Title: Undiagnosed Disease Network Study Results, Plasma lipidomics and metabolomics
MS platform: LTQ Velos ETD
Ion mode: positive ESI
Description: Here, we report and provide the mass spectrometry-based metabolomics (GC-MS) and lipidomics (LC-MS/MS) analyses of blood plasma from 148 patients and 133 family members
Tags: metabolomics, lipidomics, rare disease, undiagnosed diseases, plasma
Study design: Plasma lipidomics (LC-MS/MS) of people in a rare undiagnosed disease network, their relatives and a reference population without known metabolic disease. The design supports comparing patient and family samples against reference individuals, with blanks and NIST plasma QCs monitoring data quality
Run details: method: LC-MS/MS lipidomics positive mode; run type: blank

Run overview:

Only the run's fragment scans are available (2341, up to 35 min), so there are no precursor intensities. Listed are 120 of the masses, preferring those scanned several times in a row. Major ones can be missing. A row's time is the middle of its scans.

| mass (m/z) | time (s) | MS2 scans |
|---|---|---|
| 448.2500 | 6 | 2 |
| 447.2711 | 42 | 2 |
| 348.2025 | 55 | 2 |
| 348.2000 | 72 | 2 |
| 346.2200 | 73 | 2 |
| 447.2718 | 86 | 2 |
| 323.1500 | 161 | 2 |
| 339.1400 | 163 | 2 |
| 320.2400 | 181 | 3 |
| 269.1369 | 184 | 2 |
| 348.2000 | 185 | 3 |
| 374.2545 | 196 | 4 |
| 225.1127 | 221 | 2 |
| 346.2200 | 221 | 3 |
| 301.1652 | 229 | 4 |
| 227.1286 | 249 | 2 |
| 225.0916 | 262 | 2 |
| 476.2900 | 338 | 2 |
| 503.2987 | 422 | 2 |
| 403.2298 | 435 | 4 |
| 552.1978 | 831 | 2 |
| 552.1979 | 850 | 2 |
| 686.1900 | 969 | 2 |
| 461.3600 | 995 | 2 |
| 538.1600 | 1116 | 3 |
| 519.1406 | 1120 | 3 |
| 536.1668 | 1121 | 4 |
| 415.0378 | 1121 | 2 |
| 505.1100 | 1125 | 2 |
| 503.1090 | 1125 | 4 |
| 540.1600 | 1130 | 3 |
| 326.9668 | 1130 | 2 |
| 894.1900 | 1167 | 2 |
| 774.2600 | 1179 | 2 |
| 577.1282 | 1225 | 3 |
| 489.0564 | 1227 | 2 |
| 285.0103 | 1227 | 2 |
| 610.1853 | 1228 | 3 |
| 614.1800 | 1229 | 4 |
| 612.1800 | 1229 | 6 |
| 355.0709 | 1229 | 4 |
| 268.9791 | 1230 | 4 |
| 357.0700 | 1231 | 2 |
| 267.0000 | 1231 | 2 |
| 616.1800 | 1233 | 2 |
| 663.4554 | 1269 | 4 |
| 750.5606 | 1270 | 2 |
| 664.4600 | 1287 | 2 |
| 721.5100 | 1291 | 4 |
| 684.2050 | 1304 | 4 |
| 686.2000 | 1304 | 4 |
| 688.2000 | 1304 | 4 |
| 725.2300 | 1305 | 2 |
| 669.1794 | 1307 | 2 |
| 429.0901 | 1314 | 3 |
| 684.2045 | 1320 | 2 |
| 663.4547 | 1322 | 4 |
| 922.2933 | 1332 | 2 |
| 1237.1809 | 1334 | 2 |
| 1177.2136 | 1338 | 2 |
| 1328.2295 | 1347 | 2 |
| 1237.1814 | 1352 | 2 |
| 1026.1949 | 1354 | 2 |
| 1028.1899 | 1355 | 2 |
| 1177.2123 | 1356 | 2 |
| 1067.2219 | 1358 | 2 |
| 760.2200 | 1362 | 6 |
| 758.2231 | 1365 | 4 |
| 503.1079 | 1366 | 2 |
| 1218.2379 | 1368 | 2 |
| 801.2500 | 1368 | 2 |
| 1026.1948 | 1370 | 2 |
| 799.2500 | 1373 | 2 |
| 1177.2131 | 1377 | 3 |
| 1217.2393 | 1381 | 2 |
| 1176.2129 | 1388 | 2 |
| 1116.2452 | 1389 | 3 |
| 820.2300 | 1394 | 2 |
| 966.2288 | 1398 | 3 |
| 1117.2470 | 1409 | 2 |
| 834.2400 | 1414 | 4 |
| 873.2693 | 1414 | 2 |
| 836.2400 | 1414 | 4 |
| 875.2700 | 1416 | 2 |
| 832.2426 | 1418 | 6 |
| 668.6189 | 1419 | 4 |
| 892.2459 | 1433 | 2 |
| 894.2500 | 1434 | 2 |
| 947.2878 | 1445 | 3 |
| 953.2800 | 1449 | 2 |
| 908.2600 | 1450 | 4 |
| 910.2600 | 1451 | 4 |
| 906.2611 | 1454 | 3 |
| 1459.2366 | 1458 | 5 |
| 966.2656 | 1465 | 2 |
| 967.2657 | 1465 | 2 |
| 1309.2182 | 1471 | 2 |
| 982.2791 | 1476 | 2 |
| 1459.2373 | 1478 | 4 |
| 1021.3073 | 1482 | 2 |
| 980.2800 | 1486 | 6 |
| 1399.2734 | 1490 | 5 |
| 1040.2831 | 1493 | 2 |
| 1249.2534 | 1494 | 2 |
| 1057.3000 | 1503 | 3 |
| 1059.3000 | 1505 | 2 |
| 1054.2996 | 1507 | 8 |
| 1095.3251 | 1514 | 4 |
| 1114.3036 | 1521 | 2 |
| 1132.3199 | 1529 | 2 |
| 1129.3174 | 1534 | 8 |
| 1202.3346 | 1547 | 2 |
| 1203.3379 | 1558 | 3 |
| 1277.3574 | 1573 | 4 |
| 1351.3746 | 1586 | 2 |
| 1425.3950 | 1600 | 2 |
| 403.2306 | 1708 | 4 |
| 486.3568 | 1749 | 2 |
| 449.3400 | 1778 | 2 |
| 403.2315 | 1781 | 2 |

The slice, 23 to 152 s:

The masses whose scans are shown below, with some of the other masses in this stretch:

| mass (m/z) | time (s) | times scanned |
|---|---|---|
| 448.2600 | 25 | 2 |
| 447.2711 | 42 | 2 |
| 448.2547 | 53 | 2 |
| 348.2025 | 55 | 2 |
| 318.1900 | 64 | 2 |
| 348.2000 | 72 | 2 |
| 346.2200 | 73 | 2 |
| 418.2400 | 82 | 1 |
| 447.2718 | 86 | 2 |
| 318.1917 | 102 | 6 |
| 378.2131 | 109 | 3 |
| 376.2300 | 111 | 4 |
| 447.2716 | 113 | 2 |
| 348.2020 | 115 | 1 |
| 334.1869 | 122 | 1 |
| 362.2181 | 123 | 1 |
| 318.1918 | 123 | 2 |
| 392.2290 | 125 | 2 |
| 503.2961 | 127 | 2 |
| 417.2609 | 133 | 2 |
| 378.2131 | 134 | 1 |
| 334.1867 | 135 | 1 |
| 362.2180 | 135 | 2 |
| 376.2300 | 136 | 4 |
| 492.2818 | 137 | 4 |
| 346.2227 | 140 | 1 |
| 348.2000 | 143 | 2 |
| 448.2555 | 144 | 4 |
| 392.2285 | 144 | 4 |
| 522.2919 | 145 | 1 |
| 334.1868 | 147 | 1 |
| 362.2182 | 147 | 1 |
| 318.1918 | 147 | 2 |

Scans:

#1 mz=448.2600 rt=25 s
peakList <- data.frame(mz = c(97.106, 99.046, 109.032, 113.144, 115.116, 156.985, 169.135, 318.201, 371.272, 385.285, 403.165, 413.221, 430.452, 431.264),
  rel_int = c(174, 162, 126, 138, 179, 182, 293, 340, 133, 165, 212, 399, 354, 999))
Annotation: Mass differences fit H2O + NH3 to 413.221. Small ions: 169.135 C9H17N2O+.

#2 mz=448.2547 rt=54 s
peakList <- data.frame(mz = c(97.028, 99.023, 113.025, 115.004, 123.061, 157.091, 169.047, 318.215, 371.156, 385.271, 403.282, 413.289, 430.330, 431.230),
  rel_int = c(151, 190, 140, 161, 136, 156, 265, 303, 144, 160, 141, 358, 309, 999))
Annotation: Mass differences fit NH3 to 431.230.

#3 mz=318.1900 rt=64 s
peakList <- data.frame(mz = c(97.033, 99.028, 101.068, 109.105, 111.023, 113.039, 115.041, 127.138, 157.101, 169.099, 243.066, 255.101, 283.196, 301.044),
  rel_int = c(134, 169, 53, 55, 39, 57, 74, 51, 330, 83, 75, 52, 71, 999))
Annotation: Best ion formula, uncertain: C15H28NO6+. This scan alone may not settle the call. Much of the strong signal is not assigned to this ion.

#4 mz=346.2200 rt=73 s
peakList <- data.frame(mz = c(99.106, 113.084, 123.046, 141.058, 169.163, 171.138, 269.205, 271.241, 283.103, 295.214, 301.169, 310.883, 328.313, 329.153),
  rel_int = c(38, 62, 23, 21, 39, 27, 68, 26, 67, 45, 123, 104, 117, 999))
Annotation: The ion is C17H32NO6+. This scan alone may not settle the call. Much of the strong signal is not assigned to this ion.

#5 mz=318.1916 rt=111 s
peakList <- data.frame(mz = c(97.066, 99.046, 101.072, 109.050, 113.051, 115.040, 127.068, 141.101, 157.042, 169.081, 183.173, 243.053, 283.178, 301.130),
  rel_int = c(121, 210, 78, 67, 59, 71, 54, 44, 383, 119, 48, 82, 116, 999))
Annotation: The ion is C15H28NO6+. This scan alone may not settle the call. Much of the strong signal is not assigned to this ion.

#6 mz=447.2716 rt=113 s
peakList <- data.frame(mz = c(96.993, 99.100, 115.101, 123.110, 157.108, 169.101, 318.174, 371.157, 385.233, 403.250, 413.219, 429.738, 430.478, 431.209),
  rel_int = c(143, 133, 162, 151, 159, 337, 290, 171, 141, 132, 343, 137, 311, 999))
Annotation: Small ions: 169.101 C13H13+.

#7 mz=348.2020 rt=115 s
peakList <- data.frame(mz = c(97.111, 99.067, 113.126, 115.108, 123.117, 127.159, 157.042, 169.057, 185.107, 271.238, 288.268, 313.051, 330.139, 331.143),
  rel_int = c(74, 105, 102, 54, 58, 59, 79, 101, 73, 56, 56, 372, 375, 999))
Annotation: Best ion formula, uncertain: C16H30NO7+. This scan alone may not settle the call. Much of the strong signal is not assigned to this ion.

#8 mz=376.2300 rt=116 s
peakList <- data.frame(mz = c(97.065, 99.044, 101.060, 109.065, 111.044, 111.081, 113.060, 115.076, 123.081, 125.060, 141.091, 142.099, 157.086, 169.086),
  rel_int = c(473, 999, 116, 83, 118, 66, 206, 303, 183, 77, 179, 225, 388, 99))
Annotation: Tentative formulas, best first: C16H35NNaO7+ 0.73. The first would be C16H35NO7 as [M+Na]+. Assuming C16H35NNaO7+: assigned product ions: 169.086 C9H13O3+, 157.086 C8H13O3+, 141.091 C8H13O2+, 125.060 C7H9O2+, 123.081 C8H11O+, 115.076 C6H11O2+, 113.060 C6H9O2+, 111.081 C7H11O+, 111.044 C6H7O2+, 109.065 C7H9O+, 101.060 C5H9O2+, 99.044 C5H7O2+, 97.065 C6H9O+.

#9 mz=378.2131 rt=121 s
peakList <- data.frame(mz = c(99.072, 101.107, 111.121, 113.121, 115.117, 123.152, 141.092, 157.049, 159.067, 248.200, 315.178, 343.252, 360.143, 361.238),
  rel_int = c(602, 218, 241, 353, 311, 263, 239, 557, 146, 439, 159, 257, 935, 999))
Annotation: Small ions: 141.092 C8H13O2+, 101.107 C5H13N2+.

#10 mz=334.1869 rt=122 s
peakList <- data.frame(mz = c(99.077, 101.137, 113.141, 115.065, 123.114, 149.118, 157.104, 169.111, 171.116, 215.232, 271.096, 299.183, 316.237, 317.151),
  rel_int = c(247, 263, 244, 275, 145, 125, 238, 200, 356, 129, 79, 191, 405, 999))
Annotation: Best ion formula, uncertain: C15H28NO7+. This scan alone may not settle the call. Much of the strong signal is not assigned to this ion.

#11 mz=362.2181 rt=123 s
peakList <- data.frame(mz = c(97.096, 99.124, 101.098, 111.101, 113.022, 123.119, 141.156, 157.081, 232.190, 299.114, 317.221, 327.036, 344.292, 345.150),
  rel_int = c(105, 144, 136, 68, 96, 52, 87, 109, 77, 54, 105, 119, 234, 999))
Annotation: The ion is C17H32NO7+. This scan alone may not settle the call. Much of the strong signal is not assigned to this ion.

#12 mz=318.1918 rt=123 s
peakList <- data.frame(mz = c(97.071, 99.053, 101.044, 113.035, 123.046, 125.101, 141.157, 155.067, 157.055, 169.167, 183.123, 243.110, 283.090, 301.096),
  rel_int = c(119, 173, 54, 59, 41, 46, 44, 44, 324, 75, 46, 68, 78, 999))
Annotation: The ion is C15H28NO6+. This scan alone may not settle the call. Much of the strong signal is not assigned to this ion.

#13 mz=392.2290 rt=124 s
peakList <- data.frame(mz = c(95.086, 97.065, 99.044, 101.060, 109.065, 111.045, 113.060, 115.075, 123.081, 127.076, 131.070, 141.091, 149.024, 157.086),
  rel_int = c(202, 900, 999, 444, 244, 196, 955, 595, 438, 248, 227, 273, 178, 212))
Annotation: Best ion formula, uncertain: C18H34NO8+.
Peaks:
m/z 157.086 C8H13O3+
m/z 149.024 C8H5O3+
m/z 141.091 C8H13O2+
m/z 131.070 C6H11O3+
m/z 127.076 C7H11O2+
m/z 123.081 C8H11O+
m/z 115.075 C6H11O2+
m/z 113.060 C6H9O2+
m/z 111.045 C6H7O2+
m/z 109.065 C7H9O+
m/z 101.060 C5H9O2+
m/z 99.044 C5H7O2+
m/z 97.065 C6H9O+
m/z 95.086 C7H11+

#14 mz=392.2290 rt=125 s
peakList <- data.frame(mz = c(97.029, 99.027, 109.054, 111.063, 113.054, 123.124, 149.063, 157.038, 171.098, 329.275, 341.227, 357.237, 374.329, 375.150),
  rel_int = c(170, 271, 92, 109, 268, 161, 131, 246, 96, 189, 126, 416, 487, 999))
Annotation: Best ion formula, uncertain: C18H34NO8+. This scan alone may not settle the call. Much of the strong signal is not assigned to this ion.

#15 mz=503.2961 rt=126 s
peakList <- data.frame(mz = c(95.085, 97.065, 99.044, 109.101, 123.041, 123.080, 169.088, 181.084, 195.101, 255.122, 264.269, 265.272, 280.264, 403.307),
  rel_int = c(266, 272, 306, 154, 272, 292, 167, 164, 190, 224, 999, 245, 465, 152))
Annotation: Tentative formulas, best first: C24H43N2O9+ 0.12.

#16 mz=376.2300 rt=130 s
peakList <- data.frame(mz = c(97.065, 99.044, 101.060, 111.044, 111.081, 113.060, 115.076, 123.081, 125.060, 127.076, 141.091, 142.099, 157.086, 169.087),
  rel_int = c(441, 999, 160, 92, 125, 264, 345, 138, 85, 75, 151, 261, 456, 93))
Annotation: Tentative formulas, best first: C16H35NNaO7+ 0.73. The first would be C16H35NO7 as [M+Na]+. Assuming C16H35NNaO7+: fragments: 169.087 C9H13O3+, 157.086 C8H13O3+, 141.091 C8H13O2+, 127.076 C7H11O2+, 125.060 C7H9O2+, 123.081 C8H11O+, 115.076 C6H11O2+, 113.060 C6H9O2+, 111.081 C7H11O+, 111.044 C6H7O2+, 101.060 C5H9O2+, 99.044 C5H7O2+, 97.065 C6H9O+.

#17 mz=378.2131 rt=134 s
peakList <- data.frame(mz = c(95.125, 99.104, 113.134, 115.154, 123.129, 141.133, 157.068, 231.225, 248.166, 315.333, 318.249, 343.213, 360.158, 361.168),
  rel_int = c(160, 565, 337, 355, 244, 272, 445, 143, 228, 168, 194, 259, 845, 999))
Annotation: Small ions: 113.134 C8H17+.

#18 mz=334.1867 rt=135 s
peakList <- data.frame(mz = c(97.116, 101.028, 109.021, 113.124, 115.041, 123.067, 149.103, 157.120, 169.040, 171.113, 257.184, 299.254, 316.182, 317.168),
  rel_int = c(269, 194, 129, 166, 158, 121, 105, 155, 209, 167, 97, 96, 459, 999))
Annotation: The ion is C15H28NO7+. This scan alone may not settle the call. Much of the strong signal is not assigned to this ion.

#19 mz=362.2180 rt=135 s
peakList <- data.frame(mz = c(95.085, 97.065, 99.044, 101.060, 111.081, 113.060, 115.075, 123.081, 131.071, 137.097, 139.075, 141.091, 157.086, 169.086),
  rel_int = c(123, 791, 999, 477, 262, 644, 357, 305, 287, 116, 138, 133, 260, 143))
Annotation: Likely formula C17H28O7 ([M+NH4]+, ion C17H32NO7+).
Peaks:
m/z 169.086 C9H13O3+
m/z 157.086 C8H13O3+
m/z 141.091 C8H13O2+
m/z 139.075 C8H11O2+
m/z 137.097 C9H13O+
m/z 131.071 C6H11O3+
m/z 123.081 C8H11O+
m/z 115.075 C6H11O2+
m/z 113.060 C6H9O2+
m/z 111.081 C7H11O+
m/z 101.060 C5H9O2+
m/z 99.044 C5H7O2+
m/z 97.065 C6H9O+
m/z 95.085 C7H11+

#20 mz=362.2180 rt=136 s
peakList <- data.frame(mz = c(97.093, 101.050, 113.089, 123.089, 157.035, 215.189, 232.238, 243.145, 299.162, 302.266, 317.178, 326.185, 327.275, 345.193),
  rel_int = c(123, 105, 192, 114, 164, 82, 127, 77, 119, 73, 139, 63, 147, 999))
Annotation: Likely formula C17H28O7 ([M+NH4]+, ion C17H32NO7+). This scan alone may not settle the call.
Peaks:
m/z 345.193 C17H29O7+

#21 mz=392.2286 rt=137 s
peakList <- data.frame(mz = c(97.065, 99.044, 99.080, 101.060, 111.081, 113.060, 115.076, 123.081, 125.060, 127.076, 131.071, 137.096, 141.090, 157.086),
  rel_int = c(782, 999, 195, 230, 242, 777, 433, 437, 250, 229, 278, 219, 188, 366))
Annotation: Best ion formula, uncertain: C18H34NO8+.
Peaks:
m/z 157.086 C8H13O3+
m/z 141.090 C8H13O2+
m/z 137.096 C9H13O+
m/z 131.071 C6H11O3+
m/z 127.076 C7H11O2+
m/z 125.060 C7H9O2+
m/z 123.081 C8H11O+
m/z 115.076 C6H11O2+
m/z 113.060 C6H9O2+
m/z 111.081 C7H11O+
m/z 101.060 C5H9O2+
m/z 99.080 C6H11O+
m/z 99.044 C5H7O2+
m/z 97.065 C6H9O+

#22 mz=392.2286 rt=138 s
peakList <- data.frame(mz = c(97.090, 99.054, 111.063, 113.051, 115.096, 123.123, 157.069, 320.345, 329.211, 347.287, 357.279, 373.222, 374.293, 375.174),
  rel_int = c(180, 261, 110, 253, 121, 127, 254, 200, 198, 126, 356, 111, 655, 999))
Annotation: Best ion formula, uncertain: C18H34NO8+. This scan alone may not settle the call. Much of the strong signal is not assigned to this ion.

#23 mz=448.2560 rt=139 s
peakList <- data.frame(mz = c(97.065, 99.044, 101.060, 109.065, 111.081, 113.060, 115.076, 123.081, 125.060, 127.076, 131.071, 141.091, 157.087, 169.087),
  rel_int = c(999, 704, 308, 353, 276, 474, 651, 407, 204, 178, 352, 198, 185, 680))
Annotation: Tentative formulas, best first: C21H38NO9+ 0.41.

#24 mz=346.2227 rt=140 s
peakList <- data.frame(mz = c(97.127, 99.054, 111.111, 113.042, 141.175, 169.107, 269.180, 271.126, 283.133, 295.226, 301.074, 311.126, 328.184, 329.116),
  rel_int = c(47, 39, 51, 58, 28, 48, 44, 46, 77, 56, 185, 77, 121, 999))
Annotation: Best ion formula, uncertain: C17H32NO6+. This scan alone may not settle the call. Much of the strong signal is not assigned to this ion.

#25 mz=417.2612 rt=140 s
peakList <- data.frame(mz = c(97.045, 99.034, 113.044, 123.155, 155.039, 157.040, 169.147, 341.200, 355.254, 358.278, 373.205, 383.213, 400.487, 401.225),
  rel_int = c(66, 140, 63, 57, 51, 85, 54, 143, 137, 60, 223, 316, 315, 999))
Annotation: Best ion formula, uncertain: C21H38FN2O3S+. This scan alone may not settle the call.
Possible structures for C21H37FN2O3S [M+H]+ (probability):
Trecetilide, CCN(CCCCCC(C)(C)F)CCCC(O)c1ccc(NS(C)(=O)=O)cc1 (0.41)
not listed (0.59)
Peaks:
m/z 401.225 C20H34FN2O3S+
m/z 358.278 C20H37FNO3+
m/z 99.034 C4H4FN2+
m/z 97.045 C6H6F+

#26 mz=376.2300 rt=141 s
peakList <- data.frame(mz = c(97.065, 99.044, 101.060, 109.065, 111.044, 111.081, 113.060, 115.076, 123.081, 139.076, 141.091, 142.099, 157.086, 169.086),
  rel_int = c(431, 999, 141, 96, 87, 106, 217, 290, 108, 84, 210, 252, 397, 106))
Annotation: Tentative formulas, best first: C16H35NNaO7+ 0.72. The first would be C16H35NO7 as [M+Na]+. Assuming C16H35NNaO7+: fragment formulas: 169.086 C9H13O3+, 157.086 C8H13O3+, 141.091 C8H13O2+, 139.076 C8H11O2+, 123.081 C8H11O+, 115.076 C6H11O2+, 113.060 C6H9O2+, 111.081 C7H11O+, 111.044 C6H7O2+, 109.065 C7H9O+, 101.060 C5H9O2+, 99.044 C5H7O2+, 97.065 C6H9O+.

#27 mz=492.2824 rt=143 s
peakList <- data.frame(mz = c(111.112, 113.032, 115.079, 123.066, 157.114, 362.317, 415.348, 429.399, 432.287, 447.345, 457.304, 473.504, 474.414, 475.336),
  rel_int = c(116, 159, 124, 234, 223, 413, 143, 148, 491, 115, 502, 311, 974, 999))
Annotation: The ion is C23H42NO10+. This scan alone may not settle the call. Much of the strong signal is not assigned to this ion.

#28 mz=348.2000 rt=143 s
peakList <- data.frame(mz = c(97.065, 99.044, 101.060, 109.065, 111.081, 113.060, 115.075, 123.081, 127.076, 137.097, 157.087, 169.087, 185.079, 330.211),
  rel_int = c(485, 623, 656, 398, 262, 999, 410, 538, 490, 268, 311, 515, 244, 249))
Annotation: Likely formula C16H26O7 ([M+NH4]+, ion C16H30NO7+).
Peaks:
m/z 169.087 C9H13O3+
m/z 157.087 C8H13O3+
m/z 137.097 C9H13O+
m/z 127.076 C7H11O2+
m/z 123.081 C8H11O+
m/z 115.075 C6H11O2+
m/z 113.060 C6H9O2+
m/z 111.081 C7H11O+
m/z 109.065 C7H9O+
m/z 101.060 C5H9O2+
m/z 99.044 C5H7O2+
m/z 97.065 C6H9O+

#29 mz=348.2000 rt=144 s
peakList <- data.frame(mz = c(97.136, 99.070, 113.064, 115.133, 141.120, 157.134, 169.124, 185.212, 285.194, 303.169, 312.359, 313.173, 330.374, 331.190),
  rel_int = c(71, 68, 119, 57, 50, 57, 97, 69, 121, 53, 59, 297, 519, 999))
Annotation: Best ion formula, uncertain: C16H30NO7+. This scan alone may not settle the call. Much of the strong signal is not assigned to this ion.

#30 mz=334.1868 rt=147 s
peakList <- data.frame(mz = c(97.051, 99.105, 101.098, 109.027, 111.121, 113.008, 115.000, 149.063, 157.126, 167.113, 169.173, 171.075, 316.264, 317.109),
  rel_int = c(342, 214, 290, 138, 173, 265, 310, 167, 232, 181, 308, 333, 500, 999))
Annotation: Best ion formula, uncertain: C15H28NO7+. This scan alone may not settle the call. Much of the strong signal is not assigned to this ion.

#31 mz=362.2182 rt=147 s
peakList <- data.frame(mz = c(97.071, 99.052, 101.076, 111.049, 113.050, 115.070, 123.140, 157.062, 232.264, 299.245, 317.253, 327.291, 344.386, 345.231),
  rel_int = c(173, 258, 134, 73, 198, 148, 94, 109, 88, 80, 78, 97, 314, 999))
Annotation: The ion is C17H32NO7+. This scan alone may not settle the call. Much of the strong signal is not assigned to this ion.

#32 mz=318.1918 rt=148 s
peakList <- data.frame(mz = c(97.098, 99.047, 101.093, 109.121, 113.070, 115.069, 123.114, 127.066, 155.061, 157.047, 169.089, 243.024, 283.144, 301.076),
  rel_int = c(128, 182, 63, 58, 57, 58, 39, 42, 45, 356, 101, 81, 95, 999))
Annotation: The ion is C15H28NO6+. This scan alone may not settle the call. Much of the strong signal is not assigned to this ion.

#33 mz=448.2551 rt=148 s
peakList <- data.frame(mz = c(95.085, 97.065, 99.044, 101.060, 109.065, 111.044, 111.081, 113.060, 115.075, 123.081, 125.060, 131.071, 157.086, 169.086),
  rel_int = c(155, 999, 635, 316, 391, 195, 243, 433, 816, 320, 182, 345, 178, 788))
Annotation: Best ion formula, uncertain: C21H38NO9+.
Peaks:
m/z 169.086 C9H13O3+
m/z 157.086 C8H13O3+
m/z 131.071 C6H11O3+
m/z 125.060 C7H9O2+
m/z 123.081 C8H11O+
m/z 115.075 C6H11O2+
m/z 113.060 C6H9O2+
m/z 111.081 C7H11O+
m/z 111.044 C6H7O2+
m/z 109.065 C7H9O+
m/z 101.060 C5H9O2+
m/z 99.044 C5H7O2+
m/z 97.065 C6H9O+
m/z 95.085 C7H11+

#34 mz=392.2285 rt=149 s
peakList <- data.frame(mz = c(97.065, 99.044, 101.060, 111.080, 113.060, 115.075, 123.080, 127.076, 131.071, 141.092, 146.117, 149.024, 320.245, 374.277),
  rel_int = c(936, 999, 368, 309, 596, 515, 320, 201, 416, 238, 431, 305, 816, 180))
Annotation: Best ion formula, uncertain: C18H34NO8+.
Peaks:
m/z 320.245 C16H34NO5+
m/z 149.024 C8H5O3+
m/z 141.092 C8H13O2+
m/z 131.071 C6H11O3+
m/z 127.076 C7H11O2+
m/z 123.080 C8H11O+
m/z 115.075 C6H11O2+
m/z 113.060 C6H9O2+
m/z 111.080 C7H11O+
m/z 101.060 C5H9O2+
m/z 99.044 C5H7O2+
m/z 97.065 C6H9O+

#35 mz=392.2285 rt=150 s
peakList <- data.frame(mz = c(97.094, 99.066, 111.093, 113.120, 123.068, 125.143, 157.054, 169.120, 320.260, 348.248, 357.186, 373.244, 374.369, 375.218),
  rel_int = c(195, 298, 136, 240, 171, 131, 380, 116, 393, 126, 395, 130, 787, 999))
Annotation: Small ions: 111.093 C6H11N2+.

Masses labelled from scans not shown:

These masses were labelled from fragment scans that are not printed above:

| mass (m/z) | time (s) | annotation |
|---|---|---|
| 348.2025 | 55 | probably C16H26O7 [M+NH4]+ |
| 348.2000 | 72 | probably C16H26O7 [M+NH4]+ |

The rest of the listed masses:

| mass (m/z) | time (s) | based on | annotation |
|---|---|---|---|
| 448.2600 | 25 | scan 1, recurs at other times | unknown (perhaps background, or a peak's tail) |
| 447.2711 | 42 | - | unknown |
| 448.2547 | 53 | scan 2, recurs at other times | unknown (perhaps background, or a peak's tail) |
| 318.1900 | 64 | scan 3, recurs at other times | tentatively C15H28NO6+ (the spectrum may be mixed) (perhaps background, or a peak's tail) |
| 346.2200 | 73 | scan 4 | probably C17H32NO6+ (the spectrum may be mixed) |
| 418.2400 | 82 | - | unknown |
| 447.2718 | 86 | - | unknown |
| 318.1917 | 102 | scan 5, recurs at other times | probably C15H28NO6+ (the spectrum may be mixed) (perhaps background, or a peak's tail) |
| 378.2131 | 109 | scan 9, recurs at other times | unknown (perhaps background, or a peak's tail) |
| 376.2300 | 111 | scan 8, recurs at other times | unknown (perhaps background, or a peak's tail) |
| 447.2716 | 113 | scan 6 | unknown |
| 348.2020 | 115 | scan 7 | tentatively C16H30NO7+ (the spectrum may be mixed) |
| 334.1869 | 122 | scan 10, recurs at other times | tentatively C15H28NO7+ (the spectrum may be mixed) (perhaps background, or a peak's tail) |
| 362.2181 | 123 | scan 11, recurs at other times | probably C17H32NO7+ (the spectrum may be mixed) (perhaps background, or a peak's tail) |
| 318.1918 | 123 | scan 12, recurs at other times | probably C15H28NO6+ (the spectrum may be mixed) (perhaps background, or a peak's tail) |
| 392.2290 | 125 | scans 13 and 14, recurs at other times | tentatively C18H34NO8+ (perhaps background, or a peak's tail) |
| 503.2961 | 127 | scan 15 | unknown |
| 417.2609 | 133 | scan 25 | tentatively C21H38FN2O3S+ |
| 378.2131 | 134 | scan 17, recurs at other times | unknown (perhaps background, or a peak's tail) |
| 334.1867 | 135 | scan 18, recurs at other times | probably C15H28NO7+ (the spectrum may be mixed) (perhaps background, or a peak's tail) |
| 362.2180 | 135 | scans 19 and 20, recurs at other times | probably C17H28O7 [M+NH4]+ (perhaps background, or a peak's tail) |
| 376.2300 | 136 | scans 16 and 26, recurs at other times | unknown (perhaps background, or a peak's tail) |
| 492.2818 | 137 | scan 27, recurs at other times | probably C23H42NO10+ (the spectrum may be mixed) (perhaps background, or a peak's tail) |
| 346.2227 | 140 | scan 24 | tentatively C17H32NO6+ (the spectrum may be mixed) |
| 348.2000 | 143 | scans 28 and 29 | probably C16H26O7 [M+NH4]+ |
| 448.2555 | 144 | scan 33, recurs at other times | tentatively C21H38NO9+ (perhaps background, or a peak's tail) |
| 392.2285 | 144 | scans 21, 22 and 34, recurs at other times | tentatively C18H34NO8+ (perhaps background, or a peak's tail) |
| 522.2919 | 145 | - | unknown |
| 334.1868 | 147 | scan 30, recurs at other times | tentatively C15H28NO7+ (the spectrum may be mixed) (perhaps background, or a peak's tail) |
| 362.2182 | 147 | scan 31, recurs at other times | probably C17H32NO7+ (the spectrum may be mixed) (perhaps background, or a peak's tail) |
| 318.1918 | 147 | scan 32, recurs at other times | probably C15H28NO6+ (the spectrum may be mixed) (perhaps background, or a peak's tail) |